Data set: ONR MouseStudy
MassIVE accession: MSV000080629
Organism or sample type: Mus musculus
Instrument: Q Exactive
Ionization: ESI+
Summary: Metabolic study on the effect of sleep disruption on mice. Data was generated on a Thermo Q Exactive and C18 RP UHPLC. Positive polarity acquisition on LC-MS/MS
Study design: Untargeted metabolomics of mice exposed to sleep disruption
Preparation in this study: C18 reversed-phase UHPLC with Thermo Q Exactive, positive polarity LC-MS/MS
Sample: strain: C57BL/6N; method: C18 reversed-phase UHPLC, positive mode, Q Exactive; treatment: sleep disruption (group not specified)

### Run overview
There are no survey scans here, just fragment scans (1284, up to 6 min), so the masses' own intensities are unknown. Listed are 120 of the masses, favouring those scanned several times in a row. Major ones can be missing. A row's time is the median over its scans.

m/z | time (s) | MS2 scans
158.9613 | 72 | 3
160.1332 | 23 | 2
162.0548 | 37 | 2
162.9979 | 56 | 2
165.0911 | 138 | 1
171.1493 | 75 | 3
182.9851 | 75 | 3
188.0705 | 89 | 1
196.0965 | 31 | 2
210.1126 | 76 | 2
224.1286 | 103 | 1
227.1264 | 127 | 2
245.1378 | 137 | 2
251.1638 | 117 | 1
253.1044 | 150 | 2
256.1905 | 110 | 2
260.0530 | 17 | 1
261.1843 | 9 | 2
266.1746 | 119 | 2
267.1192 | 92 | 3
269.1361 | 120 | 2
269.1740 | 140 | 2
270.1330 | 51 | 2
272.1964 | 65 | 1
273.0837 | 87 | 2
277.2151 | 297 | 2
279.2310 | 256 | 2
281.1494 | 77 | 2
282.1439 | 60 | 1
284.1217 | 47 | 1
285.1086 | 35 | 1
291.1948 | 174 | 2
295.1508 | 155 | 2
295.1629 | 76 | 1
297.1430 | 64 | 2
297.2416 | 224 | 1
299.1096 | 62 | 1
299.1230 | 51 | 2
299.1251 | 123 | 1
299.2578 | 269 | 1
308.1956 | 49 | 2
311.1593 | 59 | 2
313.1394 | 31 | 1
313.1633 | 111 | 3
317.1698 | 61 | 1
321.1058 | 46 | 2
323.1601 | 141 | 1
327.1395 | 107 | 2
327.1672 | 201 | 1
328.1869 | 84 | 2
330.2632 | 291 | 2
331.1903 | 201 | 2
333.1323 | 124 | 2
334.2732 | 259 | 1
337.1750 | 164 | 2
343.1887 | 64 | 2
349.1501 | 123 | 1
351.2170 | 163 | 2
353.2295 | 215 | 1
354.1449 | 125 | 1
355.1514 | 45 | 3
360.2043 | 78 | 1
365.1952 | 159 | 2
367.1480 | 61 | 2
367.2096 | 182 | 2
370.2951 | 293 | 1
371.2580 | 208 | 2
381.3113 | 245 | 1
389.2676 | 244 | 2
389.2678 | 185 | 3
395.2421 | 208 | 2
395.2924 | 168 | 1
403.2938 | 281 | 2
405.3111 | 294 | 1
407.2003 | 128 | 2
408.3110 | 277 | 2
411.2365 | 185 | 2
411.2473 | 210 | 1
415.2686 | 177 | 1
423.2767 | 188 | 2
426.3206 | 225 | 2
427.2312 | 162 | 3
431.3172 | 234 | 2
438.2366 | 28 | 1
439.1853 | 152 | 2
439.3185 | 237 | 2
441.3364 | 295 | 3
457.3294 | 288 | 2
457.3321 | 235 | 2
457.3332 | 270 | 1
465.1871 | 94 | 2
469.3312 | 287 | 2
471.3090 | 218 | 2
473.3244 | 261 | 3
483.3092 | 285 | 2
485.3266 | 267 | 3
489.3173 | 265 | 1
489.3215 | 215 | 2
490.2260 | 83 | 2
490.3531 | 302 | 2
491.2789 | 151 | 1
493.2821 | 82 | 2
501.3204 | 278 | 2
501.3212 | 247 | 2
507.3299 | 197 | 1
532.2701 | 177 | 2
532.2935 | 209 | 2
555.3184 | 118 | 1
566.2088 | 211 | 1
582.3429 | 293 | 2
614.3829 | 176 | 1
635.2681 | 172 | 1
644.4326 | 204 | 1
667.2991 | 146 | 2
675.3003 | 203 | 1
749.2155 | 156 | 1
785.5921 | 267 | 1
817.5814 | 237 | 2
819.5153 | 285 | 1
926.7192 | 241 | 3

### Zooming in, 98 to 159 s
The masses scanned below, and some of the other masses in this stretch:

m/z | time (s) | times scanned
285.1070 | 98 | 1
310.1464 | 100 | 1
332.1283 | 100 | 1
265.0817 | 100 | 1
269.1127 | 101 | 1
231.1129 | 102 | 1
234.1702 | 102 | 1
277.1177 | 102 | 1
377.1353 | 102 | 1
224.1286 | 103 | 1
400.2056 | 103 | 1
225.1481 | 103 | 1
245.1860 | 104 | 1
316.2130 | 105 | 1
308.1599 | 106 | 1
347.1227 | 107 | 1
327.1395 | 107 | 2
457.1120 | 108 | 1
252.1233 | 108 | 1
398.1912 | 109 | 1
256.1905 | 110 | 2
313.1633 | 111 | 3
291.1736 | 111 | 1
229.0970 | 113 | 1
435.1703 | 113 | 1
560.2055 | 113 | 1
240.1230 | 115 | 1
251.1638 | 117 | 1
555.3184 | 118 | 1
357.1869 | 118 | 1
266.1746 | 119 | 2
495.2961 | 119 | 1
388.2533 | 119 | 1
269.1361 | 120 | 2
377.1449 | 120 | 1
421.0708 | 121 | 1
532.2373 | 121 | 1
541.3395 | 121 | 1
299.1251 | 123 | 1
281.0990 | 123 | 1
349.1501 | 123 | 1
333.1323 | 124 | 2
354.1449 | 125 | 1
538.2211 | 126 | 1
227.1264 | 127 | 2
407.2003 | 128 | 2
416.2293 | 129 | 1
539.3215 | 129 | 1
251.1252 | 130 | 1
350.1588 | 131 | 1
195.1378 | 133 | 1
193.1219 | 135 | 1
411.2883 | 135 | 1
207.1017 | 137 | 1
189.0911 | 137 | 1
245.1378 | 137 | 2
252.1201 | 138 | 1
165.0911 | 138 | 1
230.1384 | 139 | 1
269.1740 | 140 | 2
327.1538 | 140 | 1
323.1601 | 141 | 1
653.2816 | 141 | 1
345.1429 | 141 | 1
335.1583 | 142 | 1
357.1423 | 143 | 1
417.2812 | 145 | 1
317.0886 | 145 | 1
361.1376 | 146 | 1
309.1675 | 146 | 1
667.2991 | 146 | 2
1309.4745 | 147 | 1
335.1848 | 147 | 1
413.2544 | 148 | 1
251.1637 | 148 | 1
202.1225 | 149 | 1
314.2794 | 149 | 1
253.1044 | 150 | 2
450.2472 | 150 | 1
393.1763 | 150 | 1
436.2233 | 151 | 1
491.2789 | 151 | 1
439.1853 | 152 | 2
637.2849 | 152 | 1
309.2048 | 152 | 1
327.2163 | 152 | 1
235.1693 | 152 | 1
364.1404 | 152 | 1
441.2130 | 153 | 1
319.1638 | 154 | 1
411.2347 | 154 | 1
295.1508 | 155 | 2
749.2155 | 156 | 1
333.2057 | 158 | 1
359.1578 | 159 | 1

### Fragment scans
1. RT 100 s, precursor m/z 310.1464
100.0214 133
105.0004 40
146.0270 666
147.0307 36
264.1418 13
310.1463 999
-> C16H24NO3S+ fits the precursor's mass; [M+H]+ of C16H23NO3S. Structure not assigned.
Assigned peaks:
  310.1463 = precursor
  146.0270 = C5H8NO2S+ (loss of C11H16O)
  105.0004 = C3H5O2S+
  100.0214 = C4H6NS+

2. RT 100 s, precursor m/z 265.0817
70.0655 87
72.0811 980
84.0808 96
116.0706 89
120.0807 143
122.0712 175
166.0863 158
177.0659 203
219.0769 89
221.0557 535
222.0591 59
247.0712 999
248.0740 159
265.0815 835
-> Composition C12H13N2O5+; not identified further. Estimated probability 0.91.
Assigned peaks:
  265.0815 = precursor
  247.0712 = C12H11N2O4+ (loss of H2O)
  221.0557 = C10H9N2O4+ (loss of C2H4O)
  219.0769 = C11H11N2O3+ (loss of CH2O2)
  177.0659 = C9H9N2O2+ (loss of C3H4O3)
  166.0863 = C9H12NO2+ (loss of C3HNO3)
  120.0807 = C8H10N+ (loss of C4H3NO5)
  70.0655 = C4H8N+ (loss of C8H5NO5)

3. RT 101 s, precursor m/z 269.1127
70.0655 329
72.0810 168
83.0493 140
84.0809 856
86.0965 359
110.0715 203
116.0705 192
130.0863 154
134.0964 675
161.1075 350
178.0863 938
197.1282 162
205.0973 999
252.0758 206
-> Ion C12H17N2O5+, likely [M+H]+ of C12H16N2O5; structure open. Estimated probability 0.74. Class: Carboxylic acids and derivatives.
Assigned peaks:
  205.0973 = C11H13N2O2+ (loss of CH2O2 + H2O)
  197.1282 = C10H17N2O2+ (loss of C2O3)
  178.0863 = C10H12NO2+ (loss of C2H5NO3)
  161.1075 = C10H13N2+ (loss of C2H4O5)
  134.0964 = C9H12N+ (loss of C3H5NO5)
  130.0863 = C6H12NO2+ (loss of C6H5NO3)
  116.0705 = C5H10NO2+ (loss of C7H7NO3)
  86.0965 = C5H12N+ (loss of C7H5NO5)
  84.0809 = C5H10N+ (loss of C7H7NO5)
  83.0493 = C5H7O+ (loss of C7H10N2O4)
  72.0810 = C4H10N+ (loss of C8H7NO5)
  70.0655 = C4H8N+ (loss of C8H9NO5)

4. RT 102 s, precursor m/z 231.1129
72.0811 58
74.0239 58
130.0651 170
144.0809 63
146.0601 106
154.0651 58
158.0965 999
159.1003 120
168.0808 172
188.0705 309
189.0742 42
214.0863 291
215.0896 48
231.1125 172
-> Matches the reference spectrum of Tetrahydroharman-3-carboxylic acid. Formula C13H14N2O2, ion [M+H]+, structure CC1NC(C(=O)O)Cc2c1[nH]c1ccccc21. Compound class: Alkaloids and derivatives > Harmala alkaloids.
Assigned peaks:
  231.1125 = precursor
  214.0863 = C13H12NO2+ (loss of NH3)
  188.0705 = C11H10NO2+ (loss of C2H5N)
  168.0808 = C12H10N+ (loss of CH5NO2)
  158.0965 = C11H12N+ (loss of C2H3NO2)
  154.0651 = C11H8N+ (loss of C2H7NO2)
  146.0601 = C9H8NO+ (loss of C4H7NO)
  144.0809 = C10H10N+ (loss of C3H5NO2)
  130.0651 = C9H8N+ indolylmethyl (quinolinium)
  74.0239 = C2H4NO2+ (loss of C11H11N)

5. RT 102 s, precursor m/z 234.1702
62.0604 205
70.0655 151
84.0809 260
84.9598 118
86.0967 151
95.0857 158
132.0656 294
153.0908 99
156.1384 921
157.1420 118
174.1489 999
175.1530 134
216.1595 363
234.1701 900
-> Composition C11H24NO4+; not identified further. Estimated probability 0.99.
Assigned peaks:
  234.1701 = precursor
  216.1595 = C11H22NO3+ (loss of H2O)
  174.1489 = C9H20NO2+ (loss of C2H4O2)
  156.1384 = C9H18NO+ (loss of C2H6O3)
  153.0908 = C9H13O2+
  132.0656 = C5H10NO3+ (loss of C6H14O)
  95.0857 = C7H11+
  86.0967 = C5H12N+ (loss of C6H12O4)
  84.0809 = C5H10N+ (loss of C6H14O4)
  70.0655 = C4H8N+ (loss of C7H16O4)
  62.0604 = C2H8NO+ (loss of C9H16O3)

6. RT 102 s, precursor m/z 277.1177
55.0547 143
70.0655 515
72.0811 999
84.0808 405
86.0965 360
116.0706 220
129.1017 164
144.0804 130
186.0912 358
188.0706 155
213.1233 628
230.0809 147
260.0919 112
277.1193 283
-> Ion C14H17N2O4+, likely [M+H]+ of C14H16N2O4; structure open. Estimated probability 0.91.
Assigned peaks:
  277.1193 = precursor
  260.0919 = C14H14NO4+ (loss of NH3)
  230.0809 = C13H12NO3+ (loss of CH5NO)
  188.0706 = C11H10NO2+ (loss of C3H7NO2)
  186.0912 = C12H12NO+ (loss of C2H5NO3)
  144.0804 = C10H10N+ (loss of C4H7NO4)
  129.1017 = C6H13N2O+ (loss of C8H4O3)
  116.0706 = C5H10NO2+ (loss of C9H7NO2)
  86.0965 = C5H12N+ (loss of C9H5NO4)
  84.0808 = C5H10N+ (loss of C9H7NO4)
  72.0811 = C4H10N+
  70.0655 = C4H8N+
  55.0547 = C4H7+

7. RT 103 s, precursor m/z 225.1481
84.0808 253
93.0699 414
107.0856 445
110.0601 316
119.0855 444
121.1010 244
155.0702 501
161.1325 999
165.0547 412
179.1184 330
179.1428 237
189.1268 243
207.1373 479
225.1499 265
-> Level 4: C13H21O3+.
Assigned peaks:
  225.1499 = precursor
  207.1373 = C13H19O2+ (loss of H2O)
  189.1268 = C13H17O+ (loss of 2 H2O)
  179.1428 = C12H19O+ (loss of CH2O2)
  161.1325 = C12H17+ (loss of CH2O2 + H2O)
  155.0702 = C8H11O3+ (loss of C5H10)
  119.0855 = C9H11+ (loss of C4H10O3)
  107.0856 = C8H11+ (loss of C5H10O3)
  93.0699 = C7H9+ (loss of C6H12O3)

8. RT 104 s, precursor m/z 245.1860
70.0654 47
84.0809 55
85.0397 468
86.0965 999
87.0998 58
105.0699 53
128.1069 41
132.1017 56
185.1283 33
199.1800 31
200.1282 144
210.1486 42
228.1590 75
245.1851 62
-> Ion C12H25N2O3+, likely [M+H]+ of C12H24N2O3; structure open. Estimated probability 0.96. Class: Carboxylic acids and derivatives.
Assigned peaks:
  245.1851 = precursor
  228.1590 = C12H22NO3+ (loss of NH3)
  210.1486 = C12H20NO2+ (loss of H2O + NH3)
  200.1282 = C10H18NO3+ (loss of C2H7N)
  132.1017 = C6H14NO2+ (loss of C6H11NO)
  128.1069 = C7H14NO+ (loss of C5H11NO2)
  105.0699 = C8H9+
  86.0965 = C5H12N+ (loss of C7H13NO3)
  85.0397 = C3H5N2O+ (loss of C9H20O2)
  84.0809 = C5H10N+ (loss of C7H15NO3)
  70.0654 = C4H8N+ (loss of C8H17NO3)
Structure candidates for C12H24N2O3 [M+H]+, most likely first:
  H-Leu-Ile-OH, CCC(C)C(NC(=O)C(N)CC(C)C)C(=O)O 7%
  Leucylleucine, CC(C)CC(N)C(=O)NC(CC(C)C)C(=O)O 5%
  not listed 88%

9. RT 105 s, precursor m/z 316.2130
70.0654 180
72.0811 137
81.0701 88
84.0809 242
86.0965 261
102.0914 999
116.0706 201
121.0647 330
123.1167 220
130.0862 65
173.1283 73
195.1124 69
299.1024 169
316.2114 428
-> Ion C16H30NO5+, likely [M+H]+ of C16H29NO5; structure open. Estimated probability 0.90. Class: Fatty Acyls.
Assigned peaks:
  316.2114 = precursor
  130.0862 = C6H12NO2+ (loss of C10H18O3)
  123.1167 = C9H15+ (loss of C7H15NO5)
  121.0647 = C8H9O+
  116.0706 = C5H10NO2+
  102.0914 = C5H12NO+
  86.0965 = C5H12N+
  84.0809 = C5H10N+
  81.0701 = C6H9+
  72.0811 = C4H10N+
  70.0654 = C4H8N+
Structure candidates for C16H29NO5 [M+H]+, most likely first:
  COC(=O)CCC(=O)OCCN1C(C)(C)CC(O)CC1(C)C 10%
  CC1(C)CC(OC(=O)CCCC(=O)O)CC(C)(C)N1CCO (in silico) 4%
  COC(=O)CCC(=O)OC1CC(C)(C)N(CCO)C(C)(C)C1 (in silico) 4%
  not listed 82%

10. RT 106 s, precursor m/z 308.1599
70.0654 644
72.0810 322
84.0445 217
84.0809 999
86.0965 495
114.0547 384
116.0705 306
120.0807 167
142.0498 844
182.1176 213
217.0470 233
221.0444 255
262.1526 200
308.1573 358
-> Composition C15H22N3O4+; not identified further. Estimated probability 0.98.
Assigned peaks:
  308.1573 = precursor
  182.1176 = C10H16NO2+ (loss of C5H6N2O2)
  142.0498 = C6H8NO3+ (loss of C9H14N2O)
  120.0807 = C8H10N+ (loss of C7H12N2O4)
  116.0705 = C5H10NO2+ (loss of C10H12N2O2)
  114.0547 = C5H8NO2+ (loss of C10H14N2O2)
  86.0965 = C5H12N+
  84.0809 = C5H10N+
  84.0445 = C4H6NO+
  72.0810 = C4H10N+
  70.0654 = C4H8N+

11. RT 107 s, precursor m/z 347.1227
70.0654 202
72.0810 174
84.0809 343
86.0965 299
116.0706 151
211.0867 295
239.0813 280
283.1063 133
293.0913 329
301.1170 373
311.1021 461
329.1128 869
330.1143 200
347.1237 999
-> Ion formula probably C17H19N2O6+. Estimated probability 0.80.
Assigned peaks:
  347.1237 = precursor
  329.1128 = C17H17N2O5+ (loss of H2O)
  311.1021 = C17H15N2O4+ (loss of 2 H2O)
  301.1170 = C16H17N2O4+ (loss of CH2O2)
  293.0913 = C17H13N2O3+ (loss of 3 H2O)
  283.1063 = C16H15N2O3+ (loss of CH2O2 + H2O)
  239.0813 = C14H11N2O2+ (loss of C3H8O4)
  211.0867 = C13H11N2O+ (loss of C4H8O5)
  116.0706 = C5H10NO2+
  86.0965 = C5H12N+
  84.0809 = C5H10N+
  72.0810 = C4H10N+
  70.0654 = C4H8N+

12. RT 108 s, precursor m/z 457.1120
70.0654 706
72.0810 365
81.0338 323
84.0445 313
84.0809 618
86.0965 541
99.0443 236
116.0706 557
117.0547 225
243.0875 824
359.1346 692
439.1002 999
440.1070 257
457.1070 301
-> C17H21N4O9P, [M+H]+: flavin mononucleotide or an isomer (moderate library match). C(O)(COP(=O)(O)O)C(O)C(O)Cn1c2nc(=O)[nH]c(=O)c-2nc2cc(C)c(C)cc21. Compound class: Nucleosides, nucleotides, and analogues > Flavin nucleotides.
Assigned peaks:
  457.1070 = precursor
  440.1070 = C17H21N4O8P+•
  439.1002 = C17H20N4O8P+ (loss of H2O)
  359.1346 = C17H19N4O5+ (loss of H3PO4)
  117.0547 = C5H9O3+
  116.0706 = C5H10NO2+
  99.0443 = C5H7O2+
  84.0809 = C5H10N+
  81.0338 = C5H5O+
  72.0810 = C4H10N+
  70.0654 = C4H8N+

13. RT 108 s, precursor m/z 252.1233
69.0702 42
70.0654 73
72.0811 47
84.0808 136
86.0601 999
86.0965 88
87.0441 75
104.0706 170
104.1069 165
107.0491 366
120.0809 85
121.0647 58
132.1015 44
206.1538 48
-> Ion C13H18NO4+, likely [M+H]+ of C13H17NO4; structure open. Estimated probability 0.98. Class: Carboxylic acids and derivatives.
Assigned peaks:
  132.1015 = C6H14NO2+ (loss of C7H4O2)
  121.0647 = C8H9O+ (loss of C5H9NO3)
  120.0809 = C8H10N+ (loss of C5H8O4)
  107.0491 = C7H7O+ (loss of C6H11NO3)
  104.1069 = C5H14NO+ (loss of C8H4O3)
  104.0706 = C4H10NO2+ (loss of C9H8O2)
  87.0441 = C4H7O2+ (loss of C9H11NO2)
  86.0965 = C5H12N+ (loss of C8H6O4)
  86.0601 = C4H8NO+ (loss of C9H10O3)
  84.0808 = C5H10N+ (loss of C8H8O4)
  72.0811 = C4H10N+ (loss of C9H8O4)
  70.0654 = C4H8N+ (loss of C9H10O4)
  69.0702 = C5H9+ (loss of C8H9NO4)
Structure candidates for C13H17NO4 [M+H]+, most likely first:
  O=C(O)CCCNC(=O)CCc1ccc(O)cc1 (in silico) 17%
  not listed 83%

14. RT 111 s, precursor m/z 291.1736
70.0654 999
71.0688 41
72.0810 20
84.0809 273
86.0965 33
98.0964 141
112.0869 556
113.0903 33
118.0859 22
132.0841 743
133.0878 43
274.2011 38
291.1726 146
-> Ion C13H27N2O3S+, likely [M+H]+ of C13H26N2O3S; structure open. Estimated probability 0.96. Class: Carboxylic acids and derivatives.
Assigned peaks:
  291.1726 = precursor
  132.0841 = C6H14NS+ (loss of C7H13NO3)
  98.0964 = C6H12N+ (loss of C7H15NO3S)
  84.0809 = C5H10N+
  70.0654 = C4H8N+

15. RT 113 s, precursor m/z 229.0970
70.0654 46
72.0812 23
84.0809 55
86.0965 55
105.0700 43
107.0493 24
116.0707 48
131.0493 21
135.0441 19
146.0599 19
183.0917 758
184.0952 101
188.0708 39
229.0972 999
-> Ion formula probably C13H13N2O2+. Estimated probability 0.76.
Assigned peaks:
  229.0972 = precursor
  188.0708 = C11H10NO2+ (loss of C2H3N)
  183.0917 = C12H11N2+ (loss of CH2O2)
  105.0700 = C8H9+ (loss of C5H4N2O2)
  70.0654 = C4H8N+ (loss of C9H5NO2)

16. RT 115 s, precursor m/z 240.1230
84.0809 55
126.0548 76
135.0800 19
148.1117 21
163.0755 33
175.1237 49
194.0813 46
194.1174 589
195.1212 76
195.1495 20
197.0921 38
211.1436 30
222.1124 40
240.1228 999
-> Ion C12H18NO4+, likely [M+H]+ of C12H17NO4; structure open. Estimated probability 0.97. Class: Carboxylic acids and derivatives.
Assigned peaks:
  240.1228 = precursor
  222.1124 = C12H16NO3+ (loss of H2O)
  194.1174 = C11H16NO2+ (loss of CH2O2)
  194.0813 = C10H12NO3+ (loss of C2H6O)
  163.0755 = C10H11O2+ (loss of C2H7NO2)
  126.0548 = C6H8NO2+ (loss of C6H10O2)
  84.0809 = C5H10N+ (loss of C7H8O4)

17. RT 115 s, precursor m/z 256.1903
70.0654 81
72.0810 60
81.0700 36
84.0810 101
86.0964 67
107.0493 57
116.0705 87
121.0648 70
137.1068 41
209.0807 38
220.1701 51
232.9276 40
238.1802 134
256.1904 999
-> Composition C14H26NO3+; not identified further. Estimated probability 0.99.
Assigned peaks:
  256.1904 = precursor
  238.1802 = C14H24NO2+ (loss of H2O)
  220.1701 = C14H22NO+ (loss of 2 H2O)
  121.0648 = C8H9O+
  116.0705 = C5H10NO2+ (loss of C9H16O)
  107.0493 = C7H7O+
  86.0964 = C5H12N+ (loss of C9H14O3)
  84.0810 = C5H10N+ (loss of C9H16O3)
  81.0700 = C6H9+ (loss of C8H17NO3)
  72.0810 = C4H10N+ (loss of C10H16O3)
  70.0654 = C4H8N+ (loss of C10H18O3)

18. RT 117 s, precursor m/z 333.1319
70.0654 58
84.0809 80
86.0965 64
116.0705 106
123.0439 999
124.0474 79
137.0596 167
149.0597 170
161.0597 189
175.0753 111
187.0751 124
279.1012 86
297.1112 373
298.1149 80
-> Ion C18H21O6+, likely [M+H]+ of C18H20O6; structure open. Estimated probability 0.98.
Assigned peaks:
  297.1112 = C18H17O4+ (loss of 2 H2O)
  279.1012 = C18H15O3+ (loss of 3 H2O)
  187.0751 = C12H11O2+ (loss of C6H10O4)
  175.0753 = C11H11O2+ (loss of C7H10O4)
  161.0597 = C10H9O2+ (loss of C8H12O4)
  149.0597 = C9H9O2+ (loss of C9H12O4)
  137.0596 = C8H9O2+ (loss of C10H12O4)
  123.0439 = C7H7O2+

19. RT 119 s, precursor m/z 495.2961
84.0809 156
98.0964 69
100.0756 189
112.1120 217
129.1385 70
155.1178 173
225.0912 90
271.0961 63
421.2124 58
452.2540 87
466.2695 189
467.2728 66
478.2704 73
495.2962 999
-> Ion C28H39N4O4+, likely [M+H]+ of C28H38N4O4; structure open. Estimated probability 0.97. Class: Macrolactams.
Assigned peaks:
  495.2962 = precursor
  478.2704 = C28H36N3O4+ (loss of NH3)
  466.2695 = C27H36N3O4+ (loss of CH3N)
  452.2540 = C26H34N3O4+ (loss of C2H5N)
  421.2124 = C25H29N2O4+ (loss of C3H10N2)
  225.0912 = C15H13O2+
  155.1178 = C8H15N2O+
  129.1385 = C7H17N2+
  112.1120 = C7H14N+
  100.0756 = C5H10NO+
  98.0964 = C6H12N+
  84.0809 = C5H10N+
Structure candidates for C28H38N4O4 [M+H]+, most likely first:
  O=C1CC2NCCCNCCCCN(CCCN1)C(=O)CCc1ccc(O)c(c1)Oc1ccc2cc1 (in silico) 18%
  not listed 82%

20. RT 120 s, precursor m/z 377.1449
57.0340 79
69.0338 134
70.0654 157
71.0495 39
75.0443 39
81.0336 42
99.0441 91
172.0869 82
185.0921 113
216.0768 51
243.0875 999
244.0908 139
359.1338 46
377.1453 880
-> C17H20N4O6, [M+H]+: Riboflavin or an isomer (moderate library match). Cc1cc2nc3c(=O)[nH]c(=O)nc-3n(CC(O)C(O)C(O)CO)c2cc1C. (Organoheterocyclic compounds / Pteridines and derivatives).
Assigned peaks:
  377.1453 = precursor
  359.1338 = C17H19N4O5+ (loss of H2O)
  216.0768 = C11H10N3O2+ (loss of C6H11NO4)
  172.0869 = C10H10N3+
  99.0441 = C5H7O2+
  81.0336 = C5H5O+
  75.0443 = C3H7O2+
  71.0495 = C4H7O+
  69.0338 = C4H5O+
  57.0340 = C3H5O+

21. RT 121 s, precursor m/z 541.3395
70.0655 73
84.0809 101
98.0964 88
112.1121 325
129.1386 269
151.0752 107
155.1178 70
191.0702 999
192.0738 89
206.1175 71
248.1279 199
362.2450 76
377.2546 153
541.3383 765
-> Ion C30H45N4O5+, likely [M+H]+ of C30H44N4O5; structure open. Estimated probability 0.90.
Assigned peaks:
  541.3383 = precursor
  377.2546 = C20H33N4O3+ (loss of C10H12O2)
  248.1279 = C14H18NO3+
  206.1175 = C12H16NO2+
  191.0702 = C11H11O3+
  155.1178 = C8H15N2O+
  151.0752 = C9H11O2+
  129.1386 = C7H17N2+
  112.1121 = C7H14N+
  98.0964 = C6H12N+
  84.0809 = C5H10N+
  70.0655 = C4H8N+

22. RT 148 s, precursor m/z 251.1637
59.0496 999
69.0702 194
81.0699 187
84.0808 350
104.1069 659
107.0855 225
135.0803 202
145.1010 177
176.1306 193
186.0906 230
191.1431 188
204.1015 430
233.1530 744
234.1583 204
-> Losses from the precursor: H2O to 233.1530, C2H4O2 to 191.1431, C2H5NO2 to 176.1306. Low-mass fragments fit 145.1010 C11H13+, 107.0855 C8H11+, 104.1069 C5H14NO+, 84.0808 C5H10N+, 81.0699 C6H9+, 69.0702 C5H9+, 59.0496 C3H7O+. Often a marker: 104.1069 (choline), 84.0808 (lysine or pipecolate immonium); isomers are possible. No confident formula. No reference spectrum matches.

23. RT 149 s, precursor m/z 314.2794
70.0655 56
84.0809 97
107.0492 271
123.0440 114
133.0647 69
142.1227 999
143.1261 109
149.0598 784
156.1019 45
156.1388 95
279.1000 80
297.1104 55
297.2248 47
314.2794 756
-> Formula candidates: C17H36N3O2+, score 0.81. If right, neutral C17H35N3O2, [M+H]+. If C17H36N3O2+: assigned product ions: 156.1388 C9H18NO+, 156.1019 C8H14NO2+, 149.0598 C9H9O2+, 142.1227 C8H16NO+, 133.0647 C9H9O+, 123.0440 C7H7O2+, 107.0492 C7H7O+, 84.0809 C5H10N+, 70.0655 C4H8N+. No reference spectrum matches.

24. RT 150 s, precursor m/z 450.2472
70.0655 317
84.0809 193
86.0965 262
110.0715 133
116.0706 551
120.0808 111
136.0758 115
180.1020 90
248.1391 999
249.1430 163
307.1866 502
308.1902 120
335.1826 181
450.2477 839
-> Low-mass fragments fit 120.0808 C8H10N+, 116.0706 C5H10NO2+, 86.0965 C5H12N+, 84.0809 C5H10N+, 70.0655 C4H8N+. Often a marker: 86.0965 (leucine or isoleucine immonium), 84.0809 (lysine or pipecolate immonium), 70.0655 (proline immonium); isomers are possible. No confident formula. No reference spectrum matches.

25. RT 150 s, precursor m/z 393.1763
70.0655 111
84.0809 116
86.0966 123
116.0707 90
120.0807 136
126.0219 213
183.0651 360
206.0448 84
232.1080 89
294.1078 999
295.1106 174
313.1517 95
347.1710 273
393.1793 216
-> Ion formula probably C18H25N4O6+. Estimated probability 0.78.
Assigned peaks:
  393.1793 = precursor
  347.1710 = C17H23N4O4+ (loss of CH2O2)
  313.1517 = C13H21N4O5+ (loss of C5H4O)
  294.1078 = C13H16N3O5+ (loss of C5H9NO)
  232.1080 = C12H14N3O2+ (loss of C6H11NO4)
  206.0448 = C10H8NO4+ (loss of C8H17N3O2)
  183.0651 = C9H11O4+
  120.0807 = C8H10N+
  116.0707 = C5H10NO2+
  86.0966 = C5H12N+
  84.0809 = C5H10N+
  70.0655 = C4H8N+

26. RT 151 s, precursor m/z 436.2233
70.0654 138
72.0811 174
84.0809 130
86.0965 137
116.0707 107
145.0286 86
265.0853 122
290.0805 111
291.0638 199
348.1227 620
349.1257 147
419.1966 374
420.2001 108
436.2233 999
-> Ion C25H30N3O4+, likely [M+H]+ of C25H29N3O4; structure open. Estimated probability 0.89.
Assigned peaks:
  436.2233 = precursor
  419.1966 = C25H27N2O4+ (loss of NH3)
  348.1227 = C21H18NO4+ (loss of C4H12N2)
  290.0805 = C18H12NO3+ (loss of C7H18N2O)
  265.0853 = C17H13O3+ (loss of C8H17N3O)
  145.0286 = C9H5O2+
  116.0707 = C5H10NO2+
  86.0965 = C5H12N+
  84.0809 = C5H10N+
  72.0811 = C4H10N+
  70.0654 = C4H8N+
Structure candidates for C25H29N3O4 [M+H]+, most likely first:
  Cadabicine, O=C1C=Cc2ccc(O)c(c2)Oc2ccc(cc2)C=CC(=O)NCCCNCCCCN1 22%
  O=C1C=Cc2ccc(cc2)Oc2cc(ccc2O)C=CC(=O)NCCCNCCCCN1 (in silico) 6%
  not listed 72%

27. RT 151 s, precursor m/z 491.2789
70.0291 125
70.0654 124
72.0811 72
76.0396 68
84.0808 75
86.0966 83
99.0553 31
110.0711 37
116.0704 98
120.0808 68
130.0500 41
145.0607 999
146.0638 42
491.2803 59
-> Low-mass fragments fit 120.0808 C8H10N+, 116.0704 C5H10NO2+, 86.0966 C5H12N+, 84.0808 C5H10N+, 76.0396 C2H6NO2+, 72.0811 C4H10N+, 70.0654 C4H8N+, 70.0291 C3H4NO+. No confident formula. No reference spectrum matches.

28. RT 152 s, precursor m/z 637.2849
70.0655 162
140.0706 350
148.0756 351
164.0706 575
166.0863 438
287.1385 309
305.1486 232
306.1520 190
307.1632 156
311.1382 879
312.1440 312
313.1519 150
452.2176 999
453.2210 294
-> Ion formula probably C33H41N4O9+. Estimated probability 0.74.
Assigned peaks:
  452.2176 = C25H30N3O5+ (loss of C8H11NO4)
  311.1382 = C18H19N2O3+
  305.1486 = C16H21N2O4+
  287.1385 = C16H19N2O3+
  166.0863 = C9H12NO2+
  164.0706 = C9H10NO2+
  148.0756 = C9H10NO+
  140.0706 = C7H10NO2+
  70.0655 = C4H8N+

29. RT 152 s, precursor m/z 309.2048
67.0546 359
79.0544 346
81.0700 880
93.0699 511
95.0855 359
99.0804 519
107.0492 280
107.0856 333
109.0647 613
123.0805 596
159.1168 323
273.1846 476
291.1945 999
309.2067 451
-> Losses from the precursor: H2O to 291.1945, 2 H2O to 273.1846. Low-mass fragments fit 159.1168 C12H15+, 107.0856 C8H11+, 95.0855 C7H11+, 93.0699 C7H9+, 81.0700 C6H9+, 79.0544 C6H7+, 67.0546 C5H7+. No confident formula. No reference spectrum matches.

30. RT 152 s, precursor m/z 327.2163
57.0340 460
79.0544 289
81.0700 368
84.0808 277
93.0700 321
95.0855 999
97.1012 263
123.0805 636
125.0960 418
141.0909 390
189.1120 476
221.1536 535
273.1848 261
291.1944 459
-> Losses from the precursor: 2 H2O to 291.1944, 3 H2O to 273.1848. Low-mass fragments fit 97.1012 C7H13+, 95.0855 C7H11+, 93.0700 C7H9+, 84.0808 C5H10N+, 81.0700 C6H9+, 79.0544 C6H7+, 57.0340 C3H5O+. Often a marker: 84.0808 (lysine or pipecolate immonium); isomers are possible. No confident formula. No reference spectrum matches.

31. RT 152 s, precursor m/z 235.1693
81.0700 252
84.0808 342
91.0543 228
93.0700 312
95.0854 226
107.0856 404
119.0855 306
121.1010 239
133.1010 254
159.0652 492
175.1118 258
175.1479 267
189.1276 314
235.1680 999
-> Losses from the precursor: C2H6O to 189.1276, C2H4O2 to 175.1479. Low-mass fragments fit 133.1010 C10H13+, 119.0855 C9H11+, 107.0856 C8H11+, 95.0854 C7H11+, 93.0700 C7H9+, 91.0543 C7H7+, 84.0808 C5H10N+, 81.0700 C6H9+. Often a marker: 91.0543 (benzyl or tropylium), 84.0808 (lysine or pipecolate immonium); isomers are possible. No confident formula. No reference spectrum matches.

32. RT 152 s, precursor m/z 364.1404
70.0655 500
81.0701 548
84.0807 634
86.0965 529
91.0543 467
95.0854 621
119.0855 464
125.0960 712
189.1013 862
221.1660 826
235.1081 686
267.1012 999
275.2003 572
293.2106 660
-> Low-mass fragments fit 119.0855 C9H11+, 95.0854 C7H11+, 91.0543 C7H7+, 86.0965 C5H12N+, 84.0807 C5H10N+, 81.0701 C6H9+, 70.0655 C4H8N+. Often a marker: 91.0543 (benzyl or tropylium), 86.0965 (leucine or isoleucine immonium), 84.0807 (lysine or pipecolate immonium); isomers are possible. No confident formula. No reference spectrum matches.

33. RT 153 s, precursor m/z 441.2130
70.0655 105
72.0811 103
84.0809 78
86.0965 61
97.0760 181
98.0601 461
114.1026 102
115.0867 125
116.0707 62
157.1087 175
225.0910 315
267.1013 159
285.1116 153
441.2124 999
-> Ion C23H29N4O5+, likely [M+H]+ of C23H28N4O5; structure open. Estimated probability 0.77.
Assigned peaks:
  441.2124 = precursor
  285.1116 = C17H17O4+ (loss of C6H12N4O)
  267.1013 = C17H15O3+ (loss of C6H14N4O2)
  225.0910 = C15H13O2+
  157.1087 = C6H13N4O+
  116.0707 = C5H10NO2+
  115.0867 = C5H11N2O+
  114.1026 = C5H12N3+
  98.0601 = C5H8NO+
  97.0760 = C5H9N2+
  86.0965 = C5H12N+
  84.0809 = C5H10N+
  72.0811 = C4H10N+
  70.0655 = C4H8N+
Structure candidates for C23H28N4O5 [M+H]+, most likely first:
  N=C(N)NCCCCNC(=O)C1c2cc(CCC(=O)O)ccc2OC1c1ccc(O)cc1 (in silico) 13%
  N=C(N)NCCCCNC(=O)C1C(c2ccc(O)cc2)C(C(=O)O)C1c1ccc(O)cc1 (in silico) 3%
  not listed 84%

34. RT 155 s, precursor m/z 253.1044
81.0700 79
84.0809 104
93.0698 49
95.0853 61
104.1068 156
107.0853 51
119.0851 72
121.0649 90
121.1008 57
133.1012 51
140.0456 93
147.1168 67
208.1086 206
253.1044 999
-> Low-mass fragments fit 107.0853 C8H11+, 104.1068 C5H14NO+, 95.0853 C7H11+, 93.0698 C7H9+, 84.0809 C5H10N+, 81.0700 C6H9+. Often a marker: 104.1068 (choline), 84.0809 (lysine or pipecolate immonium); isomers are possible. No confident formula. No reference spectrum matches.

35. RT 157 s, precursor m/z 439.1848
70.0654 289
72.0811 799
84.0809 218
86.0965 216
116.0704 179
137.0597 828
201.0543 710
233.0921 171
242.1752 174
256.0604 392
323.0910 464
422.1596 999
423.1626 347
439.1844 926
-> Ion C24H27N2O6+, likely [M+H]+ of C24H26N2O6; structure open. This scan alone may not settle the call. Estimated probability 0.78.
Assigned peaks:
  439.1844 = precursor
  422.1596 = C24H24NO6+ (loss of NH3)
  323.0910 = C19H15O5+ (loss of C5H12N2O)
  256.0604 = C14H10NO4+ (loss of C10H17NO2)
  233.0921 = C12H13N2O3+
  201.0543 = C12H9O3+
  137.0597 = C8H9O2+
  116.0704 = C5H10NO2+
  86.0965 = C5H12N+
  84.0809 = C5H10N+
  72.0811 = C4H10N+
  70.0654 = C4H8N+

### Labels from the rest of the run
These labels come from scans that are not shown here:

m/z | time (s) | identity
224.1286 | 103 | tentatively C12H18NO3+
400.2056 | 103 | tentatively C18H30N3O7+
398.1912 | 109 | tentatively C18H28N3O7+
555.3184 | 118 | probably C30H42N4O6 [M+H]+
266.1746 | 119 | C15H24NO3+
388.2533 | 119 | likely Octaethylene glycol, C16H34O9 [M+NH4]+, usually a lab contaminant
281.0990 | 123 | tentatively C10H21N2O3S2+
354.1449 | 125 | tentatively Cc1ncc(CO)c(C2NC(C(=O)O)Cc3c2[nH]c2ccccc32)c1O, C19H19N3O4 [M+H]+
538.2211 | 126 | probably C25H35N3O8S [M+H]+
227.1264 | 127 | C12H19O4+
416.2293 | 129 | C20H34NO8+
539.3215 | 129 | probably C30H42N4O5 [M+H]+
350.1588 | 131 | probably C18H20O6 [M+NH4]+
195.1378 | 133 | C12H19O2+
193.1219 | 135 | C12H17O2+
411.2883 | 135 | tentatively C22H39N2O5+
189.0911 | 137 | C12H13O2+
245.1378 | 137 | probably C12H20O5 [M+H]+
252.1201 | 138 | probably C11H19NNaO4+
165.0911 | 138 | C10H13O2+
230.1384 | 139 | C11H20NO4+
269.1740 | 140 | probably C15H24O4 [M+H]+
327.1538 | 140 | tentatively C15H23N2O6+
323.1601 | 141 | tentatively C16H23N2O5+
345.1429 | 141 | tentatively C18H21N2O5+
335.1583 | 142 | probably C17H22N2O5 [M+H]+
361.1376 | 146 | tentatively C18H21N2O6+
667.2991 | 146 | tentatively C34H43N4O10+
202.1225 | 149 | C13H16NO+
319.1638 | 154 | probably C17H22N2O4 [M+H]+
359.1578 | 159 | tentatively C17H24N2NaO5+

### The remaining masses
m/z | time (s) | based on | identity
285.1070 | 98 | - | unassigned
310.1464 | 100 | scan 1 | probably C16H23NO3S [M+H]+
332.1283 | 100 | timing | probably [M+Na]+ of the molecule that gives 310.1464 (C16H23NO3S)
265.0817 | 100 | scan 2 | C12H13N2O5+
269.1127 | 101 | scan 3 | probably C12H16N2O5 [M+H]+
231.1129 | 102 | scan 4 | putatively Tetrahydroharman-3-carboxylic acid, C13H14N2O2 [M+H]+
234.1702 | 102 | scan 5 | C11H24NO4+
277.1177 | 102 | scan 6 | probably C14H16N2O4 [M+H]+
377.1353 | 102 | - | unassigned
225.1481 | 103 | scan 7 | C13H21O3+
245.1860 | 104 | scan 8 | probably C12H24N2O3 [M+H]+
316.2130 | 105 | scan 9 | probably C16H29NO5 [M+H]+
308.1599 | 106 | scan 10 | C15H22N3O4+
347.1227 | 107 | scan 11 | tentatively C17H19N2O6+
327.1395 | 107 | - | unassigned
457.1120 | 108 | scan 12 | tentatively flavin mononucleotide or an isomer, C17H21N4O9P [M+H]+
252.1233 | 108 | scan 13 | probably C13H17NO4 [M+H]+
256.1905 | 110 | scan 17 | C14H26NO3+
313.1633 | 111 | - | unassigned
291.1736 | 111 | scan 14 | probably C13H26N2O3S [M+H]+
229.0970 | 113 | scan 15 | tentatively C13H13N2O2+
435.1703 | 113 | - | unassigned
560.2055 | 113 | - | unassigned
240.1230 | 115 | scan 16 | probably C12H17NO4 [M+H]+
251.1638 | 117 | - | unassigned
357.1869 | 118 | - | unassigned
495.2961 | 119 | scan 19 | probably C28H38N4O4 [M+H]+
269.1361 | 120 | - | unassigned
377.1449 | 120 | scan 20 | tentatively Riboflavin or an isomer, C17H20N4O6 [M+H]+
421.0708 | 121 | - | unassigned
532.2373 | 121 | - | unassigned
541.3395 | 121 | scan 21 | probably C30H44N4O5 [M+H]+
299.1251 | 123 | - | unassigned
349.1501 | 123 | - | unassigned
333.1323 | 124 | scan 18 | probably C18H20O6 [M+H]+
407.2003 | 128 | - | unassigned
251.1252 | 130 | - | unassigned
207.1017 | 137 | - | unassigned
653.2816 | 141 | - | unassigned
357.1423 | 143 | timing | probably [M+Na]+ of the molecule that gives 335.1583 (C17H22N2O5)
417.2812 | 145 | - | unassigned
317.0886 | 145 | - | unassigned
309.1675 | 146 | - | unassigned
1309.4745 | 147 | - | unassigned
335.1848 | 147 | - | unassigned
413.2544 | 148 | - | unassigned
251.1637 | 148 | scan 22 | unassigned
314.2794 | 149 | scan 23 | unassigned
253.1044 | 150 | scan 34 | unassigned
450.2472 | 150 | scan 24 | unassigned
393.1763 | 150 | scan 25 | tentatively C18H25N4O6+
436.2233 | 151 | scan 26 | probably C25H29N3O4 [M+H]+
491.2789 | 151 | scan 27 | unassigned
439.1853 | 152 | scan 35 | probably C24H26N2O6 [M+H]+
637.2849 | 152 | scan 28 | tentatively C33H41N4O9+
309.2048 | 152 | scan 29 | unassigned
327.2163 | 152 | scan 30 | unassigned
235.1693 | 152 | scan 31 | unassigned
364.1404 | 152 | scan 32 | unassigned
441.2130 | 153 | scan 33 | probably C23H28N4O5 [M+H]+
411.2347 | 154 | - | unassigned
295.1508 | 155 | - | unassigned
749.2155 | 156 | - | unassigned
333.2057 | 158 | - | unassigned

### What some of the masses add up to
- At 100 s, 2 masses probably come from one molecule, C16H23NO3S: 310.1464 [M+H]+ and 332.1283 [M+Na]+.
- At 142 s, 2 masses probably come from one molecule, C17H22N2O5: 335.1583 [M+H]+ and 357.1423 [M+Na]+.